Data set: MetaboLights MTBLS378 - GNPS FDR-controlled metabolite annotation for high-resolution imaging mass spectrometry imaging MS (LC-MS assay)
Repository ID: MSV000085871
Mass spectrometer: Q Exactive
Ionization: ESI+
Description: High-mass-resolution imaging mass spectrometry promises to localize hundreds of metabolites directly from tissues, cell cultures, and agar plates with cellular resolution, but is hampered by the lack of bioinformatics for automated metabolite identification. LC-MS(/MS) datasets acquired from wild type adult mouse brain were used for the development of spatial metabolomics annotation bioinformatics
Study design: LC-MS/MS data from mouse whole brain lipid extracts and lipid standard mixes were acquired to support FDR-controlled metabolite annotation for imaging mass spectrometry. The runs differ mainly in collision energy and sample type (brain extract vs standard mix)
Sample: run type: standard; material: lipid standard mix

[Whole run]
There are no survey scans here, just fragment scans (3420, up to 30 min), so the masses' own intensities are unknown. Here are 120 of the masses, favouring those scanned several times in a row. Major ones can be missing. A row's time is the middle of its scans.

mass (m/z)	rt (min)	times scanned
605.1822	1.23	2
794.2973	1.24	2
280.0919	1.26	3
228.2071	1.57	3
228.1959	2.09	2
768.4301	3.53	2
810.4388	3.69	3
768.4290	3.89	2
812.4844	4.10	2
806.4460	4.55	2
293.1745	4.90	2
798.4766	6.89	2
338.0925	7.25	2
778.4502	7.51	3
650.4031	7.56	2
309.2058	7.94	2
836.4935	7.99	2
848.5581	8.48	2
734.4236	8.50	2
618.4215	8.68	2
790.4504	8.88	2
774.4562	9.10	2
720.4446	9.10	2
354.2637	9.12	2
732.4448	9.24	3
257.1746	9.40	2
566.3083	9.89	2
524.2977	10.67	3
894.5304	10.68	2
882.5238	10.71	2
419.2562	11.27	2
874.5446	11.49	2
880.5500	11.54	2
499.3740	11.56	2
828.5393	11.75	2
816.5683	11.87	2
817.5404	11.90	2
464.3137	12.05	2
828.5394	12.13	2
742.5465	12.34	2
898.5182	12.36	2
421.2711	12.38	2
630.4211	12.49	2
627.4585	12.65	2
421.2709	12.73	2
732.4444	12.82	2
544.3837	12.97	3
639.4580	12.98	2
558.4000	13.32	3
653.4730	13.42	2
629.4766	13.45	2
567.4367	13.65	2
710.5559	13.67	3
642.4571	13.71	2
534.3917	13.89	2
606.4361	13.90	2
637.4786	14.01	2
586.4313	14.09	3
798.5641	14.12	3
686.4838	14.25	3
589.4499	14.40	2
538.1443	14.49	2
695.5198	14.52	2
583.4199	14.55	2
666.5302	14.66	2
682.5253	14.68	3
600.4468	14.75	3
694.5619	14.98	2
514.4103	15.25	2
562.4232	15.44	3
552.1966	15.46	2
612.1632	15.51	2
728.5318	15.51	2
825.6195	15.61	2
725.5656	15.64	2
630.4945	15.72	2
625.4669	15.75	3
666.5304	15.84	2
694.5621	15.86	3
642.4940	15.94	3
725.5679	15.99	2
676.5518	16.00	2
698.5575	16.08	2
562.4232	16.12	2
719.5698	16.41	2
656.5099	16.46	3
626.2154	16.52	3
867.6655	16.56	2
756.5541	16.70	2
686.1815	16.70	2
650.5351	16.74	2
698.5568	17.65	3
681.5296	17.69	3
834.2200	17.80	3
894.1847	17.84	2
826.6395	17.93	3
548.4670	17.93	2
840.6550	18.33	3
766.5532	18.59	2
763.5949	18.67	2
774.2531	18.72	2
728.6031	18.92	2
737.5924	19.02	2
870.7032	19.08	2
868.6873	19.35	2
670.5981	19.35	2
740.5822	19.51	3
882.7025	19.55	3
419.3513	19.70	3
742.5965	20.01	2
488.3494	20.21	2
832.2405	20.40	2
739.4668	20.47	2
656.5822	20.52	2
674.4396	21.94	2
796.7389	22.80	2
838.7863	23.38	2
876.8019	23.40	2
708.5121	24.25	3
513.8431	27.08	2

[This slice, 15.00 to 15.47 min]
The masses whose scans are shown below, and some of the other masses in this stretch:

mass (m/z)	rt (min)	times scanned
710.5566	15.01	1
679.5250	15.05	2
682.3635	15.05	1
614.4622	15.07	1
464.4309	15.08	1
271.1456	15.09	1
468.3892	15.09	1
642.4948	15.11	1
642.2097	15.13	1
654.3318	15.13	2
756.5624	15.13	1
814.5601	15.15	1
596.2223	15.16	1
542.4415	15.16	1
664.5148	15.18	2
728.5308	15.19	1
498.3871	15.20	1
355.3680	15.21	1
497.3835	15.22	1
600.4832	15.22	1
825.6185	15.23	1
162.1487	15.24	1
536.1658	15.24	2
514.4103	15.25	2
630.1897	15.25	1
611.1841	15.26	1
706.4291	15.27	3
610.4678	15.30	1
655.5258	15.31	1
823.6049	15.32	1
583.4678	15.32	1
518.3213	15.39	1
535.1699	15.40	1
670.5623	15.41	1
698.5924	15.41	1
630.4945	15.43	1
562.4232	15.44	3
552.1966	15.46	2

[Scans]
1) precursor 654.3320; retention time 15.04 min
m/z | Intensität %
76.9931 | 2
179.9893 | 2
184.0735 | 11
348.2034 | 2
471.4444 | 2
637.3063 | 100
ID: Ion formula probably C33H54NO8P2+. A better scan would help confirm this.
Chance of each structure for C33H50O8P2 [M+NH4]+: 0.24 CC(C)(C)c1ccc(OP2(=O)OCC3(CO2)COP(=O)(Oc2ccc(C(C)(C)C)cc2C(C)(C)C)OC3)c(C(C)(C)C)c1; 0.03 CC(C)(C)c1cccc(C(C)(C)C)c1OP1(=O)OCC2(CO1)COP(=O)(Oc1c(C(C)(C)C)cccc1C(C)(C)C)OC2 (in silico); 0.73 other
Annotated peaks: m/z 637.3063 C33H51O8P2+ loss of NH3

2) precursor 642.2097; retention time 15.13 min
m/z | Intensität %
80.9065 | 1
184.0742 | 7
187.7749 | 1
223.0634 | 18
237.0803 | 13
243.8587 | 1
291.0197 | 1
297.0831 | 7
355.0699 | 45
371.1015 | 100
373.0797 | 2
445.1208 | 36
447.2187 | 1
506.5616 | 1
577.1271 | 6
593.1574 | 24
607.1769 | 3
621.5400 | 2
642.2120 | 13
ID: Reads as siloxane background ion.

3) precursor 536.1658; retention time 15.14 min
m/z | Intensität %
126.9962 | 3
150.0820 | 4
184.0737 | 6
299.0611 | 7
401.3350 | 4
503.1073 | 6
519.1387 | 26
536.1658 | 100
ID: Reads as siloxane background ion. A better scan would help confirm this.

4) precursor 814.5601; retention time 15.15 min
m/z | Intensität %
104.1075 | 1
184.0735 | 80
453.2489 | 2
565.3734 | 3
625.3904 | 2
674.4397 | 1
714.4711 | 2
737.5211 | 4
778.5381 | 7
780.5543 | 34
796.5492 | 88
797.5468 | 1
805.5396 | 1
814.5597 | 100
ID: Ion formula probably C44H81NO10P+. Likely class: Glycerophospholipids.
Annotated peaks: m/z 778.5381 C44H77NO8P+ loss of 2 H2O; m/z 796.5492 C44H79NO9P+ loss of H2O; m/z 814.5597 C44H81NO10P+ precursor

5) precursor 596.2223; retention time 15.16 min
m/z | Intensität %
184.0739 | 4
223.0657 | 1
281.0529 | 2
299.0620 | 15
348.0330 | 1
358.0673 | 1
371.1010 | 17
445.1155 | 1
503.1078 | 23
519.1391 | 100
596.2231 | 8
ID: Reads as siloxane background ion. A better scan would help confirm this.

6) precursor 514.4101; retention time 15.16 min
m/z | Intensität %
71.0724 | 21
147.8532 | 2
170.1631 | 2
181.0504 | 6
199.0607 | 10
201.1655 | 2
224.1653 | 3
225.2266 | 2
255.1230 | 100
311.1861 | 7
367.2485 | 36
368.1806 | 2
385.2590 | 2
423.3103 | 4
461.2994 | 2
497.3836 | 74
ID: Ion formula probably C29H56NO6+.
Annotated peaks: m/z 181.0504 C9H9O4+; m/z 199.0607 C9H11O5+; m/z 255.1230 C13H19O5+; m/z 497.3836 C29H53O6+ loss of NH3

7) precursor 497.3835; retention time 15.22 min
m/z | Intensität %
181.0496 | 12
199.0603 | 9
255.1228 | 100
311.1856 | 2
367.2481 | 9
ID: Ion formula probably C29H53O6+. A better scan would help confirm this.
Annotated peaks: m/z 181.0496 C9H9O4+; m/z 199.0603 C9H11O5+; m/z 255.1228 C13H19O5+; m/z 367.2481 C21H35O5+ loss of C8H18O

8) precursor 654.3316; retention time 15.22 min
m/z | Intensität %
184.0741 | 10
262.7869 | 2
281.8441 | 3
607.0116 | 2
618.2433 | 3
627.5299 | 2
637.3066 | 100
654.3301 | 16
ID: Ion formula probably C33H54NO8P2+. A better scan would help confirm this.
Chance of each structure for C33H50O8P2 [M+NH4]+: 0.24 CC(C)(C)c1ccc(OP2(=O)OCC3(CO2)COP(=O)(Oc2ccc(C(C)(C)C)cc2C(C)(C)C)OC3)c(C(C)(C)C)c1; 0.03 CC(C)(C)c1cccc(C(C)(C)C)c1OP1(=O)OCC2(CO1)COP(=O)(Oc1c(C(C)(C)C)cccc1C(C)(C)C)OC2 (in silico); 0.73 other
Annotated peaks: m/z 637.3066 C33H51O8P2+ loss of NH3; m/z 654.3301 C33H54NO8P2+ precursor

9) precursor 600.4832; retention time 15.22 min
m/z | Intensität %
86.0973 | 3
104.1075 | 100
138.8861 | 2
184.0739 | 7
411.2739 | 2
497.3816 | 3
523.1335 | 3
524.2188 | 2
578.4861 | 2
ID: Low-mass fragments fit 104.1075 C5H14NO+. Possible markers: 104.1075 (choline). Candidate ion formulas, none certain: C32H67NNaO7+ 0.35. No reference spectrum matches.

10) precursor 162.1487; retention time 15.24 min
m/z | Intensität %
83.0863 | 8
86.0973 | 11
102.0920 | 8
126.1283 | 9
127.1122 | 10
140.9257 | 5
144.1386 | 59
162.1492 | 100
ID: Composition C8H20NO2+; not identified further.
Annotated peaks: m/z 83.0863 C6H11+; m/z 86.0973 C5H12N+ loss of C3H8O2; m/z 102.0920 C5H12NO+ loss of C3H8O; m/z 126.1283 C8H16N+ loss of 2 H2O; m/z 127.1122 C8H15O+ loss of H2O + NH3; m/z 144.1386 C8H18NO+ loss of H2O; m/z 162.1492 C8H20NO2+ precursor

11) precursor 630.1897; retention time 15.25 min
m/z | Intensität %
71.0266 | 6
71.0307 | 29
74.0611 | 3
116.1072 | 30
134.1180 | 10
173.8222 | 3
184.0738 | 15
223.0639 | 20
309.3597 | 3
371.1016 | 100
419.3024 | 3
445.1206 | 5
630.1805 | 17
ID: Reads as siloxane background ion. A better scan would help confirm this.

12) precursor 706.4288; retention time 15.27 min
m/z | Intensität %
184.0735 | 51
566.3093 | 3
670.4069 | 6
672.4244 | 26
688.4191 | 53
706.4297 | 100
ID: Ion formula probably C35H65NO11P+.
Annotated peaks: m/z 566.3093 C26H49NO10P+ loss of C9H16O; m/z 670.4069 C35H61NO9P+ loss of 2 H2O; m/z 688.4191 C35H63NO10P+ loss of H2O; m/z 706.4297 C35H65NO11P+ precursor

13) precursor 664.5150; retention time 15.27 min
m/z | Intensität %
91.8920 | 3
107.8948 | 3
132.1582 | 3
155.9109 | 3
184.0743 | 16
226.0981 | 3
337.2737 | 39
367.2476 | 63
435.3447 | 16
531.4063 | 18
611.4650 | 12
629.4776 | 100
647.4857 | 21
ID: Ion formula probably C39H70NO7+.
Annotated peaks: m/z 337.2737 C21H37O3+; m/z 367.2476 C21H35O5+; m/z 531.4063 C33H55O5+ loss of C6H15NO2; m/z 611.4650 C39H63O5+ loss of 2 H2O + NH3; m/z 629.4776 C39H65O6+ loss of H2O + NH3

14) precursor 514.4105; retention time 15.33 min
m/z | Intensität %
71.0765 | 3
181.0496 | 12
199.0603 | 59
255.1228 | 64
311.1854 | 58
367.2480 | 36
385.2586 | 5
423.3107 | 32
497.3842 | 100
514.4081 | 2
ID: Ion C29H56NO6+, likely [M+NH4]+ of C29H52O6; structure open.
Annotated peaks: m/z 181.0496 C9H9O4+; m/z 199.0603 C9H11O5+; m/z 255.1228 C13H19O5+; m/z 385.2586 C21H37O6+ loss of C8H19N; m/z 497.3842 C29H53O6+ loss of NH3; m/z 514.4081 C29H56NO6+ precursor

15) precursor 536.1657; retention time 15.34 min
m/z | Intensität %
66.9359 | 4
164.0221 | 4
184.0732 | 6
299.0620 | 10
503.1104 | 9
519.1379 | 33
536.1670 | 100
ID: Reads as siloxane background ion. A better scan would help confirm this.

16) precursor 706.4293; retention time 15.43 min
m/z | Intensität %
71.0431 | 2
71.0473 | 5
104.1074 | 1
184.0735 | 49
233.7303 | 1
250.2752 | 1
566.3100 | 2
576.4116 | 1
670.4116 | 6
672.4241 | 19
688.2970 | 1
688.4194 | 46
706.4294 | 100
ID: Ion formula probably C35H65NO11P+.
Annotated peaks: m/z 566.3100 C26H49NO10P+ loss of C9H16O; m/z 670.4116 C35H61NO9P+ loss of 2 H2O; m/z 688.4194 C35H63NO10P+ loss of H2O; m/z 706.4294 C35H65NO11P+ precursor

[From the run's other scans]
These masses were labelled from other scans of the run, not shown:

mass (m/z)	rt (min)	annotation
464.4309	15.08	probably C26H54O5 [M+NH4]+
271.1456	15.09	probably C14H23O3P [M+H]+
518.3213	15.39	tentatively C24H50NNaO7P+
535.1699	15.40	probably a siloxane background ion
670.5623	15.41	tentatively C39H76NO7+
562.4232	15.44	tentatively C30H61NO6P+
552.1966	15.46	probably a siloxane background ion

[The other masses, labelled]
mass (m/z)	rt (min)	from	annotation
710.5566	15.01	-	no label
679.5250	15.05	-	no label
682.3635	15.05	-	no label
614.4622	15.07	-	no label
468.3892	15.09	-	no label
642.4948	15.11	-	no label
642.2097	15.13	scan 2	probably a siloxane background ion
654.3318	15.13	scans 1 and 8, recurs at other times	tentatively C33H54NO8P2+ (perhaps background, or a peak's tail)
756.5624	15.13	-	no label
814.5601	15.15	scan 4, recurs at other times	tentatively C44H81NO10P+ (perhaps background, or a peak's tail)
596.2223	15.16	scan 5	probably a siloxane background ion
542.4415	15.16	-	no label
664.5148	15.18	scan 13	tentatively C39H70NO7+
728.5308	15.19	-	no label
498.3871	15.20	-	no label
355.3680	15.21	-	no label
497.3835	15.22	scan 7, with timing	probably [M+H]+ of the molecule that gives 514.4103 (C29H52O6)
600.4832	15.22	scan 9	no label
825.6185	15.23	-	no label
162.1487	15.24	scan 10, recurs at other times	C8H20NO2+ (perhaps background, or a peak's tail)
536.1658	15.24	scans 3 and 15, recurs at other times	probably a siloxane background ion (perhaps background, or a peak's tail)
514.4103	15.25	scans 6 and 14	probably C29H52O6 [M+NH4]+
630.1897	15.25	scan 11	probably a siloxane background ion
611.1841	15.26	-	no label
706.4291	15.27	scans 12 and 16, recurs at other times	tentatively C35H65NO11P+ (perhaps background, or a peak's tail)
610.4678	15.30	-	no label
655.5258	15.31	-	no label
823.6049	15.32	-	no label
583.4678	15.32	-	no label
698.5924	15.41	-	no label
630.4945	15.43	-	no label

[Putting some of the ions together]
- At 15.25 min, 2 masses probably come from one molecule, C29H52O6: 514.4103 [M+NH4]+ and 497.3835 [M+H]+.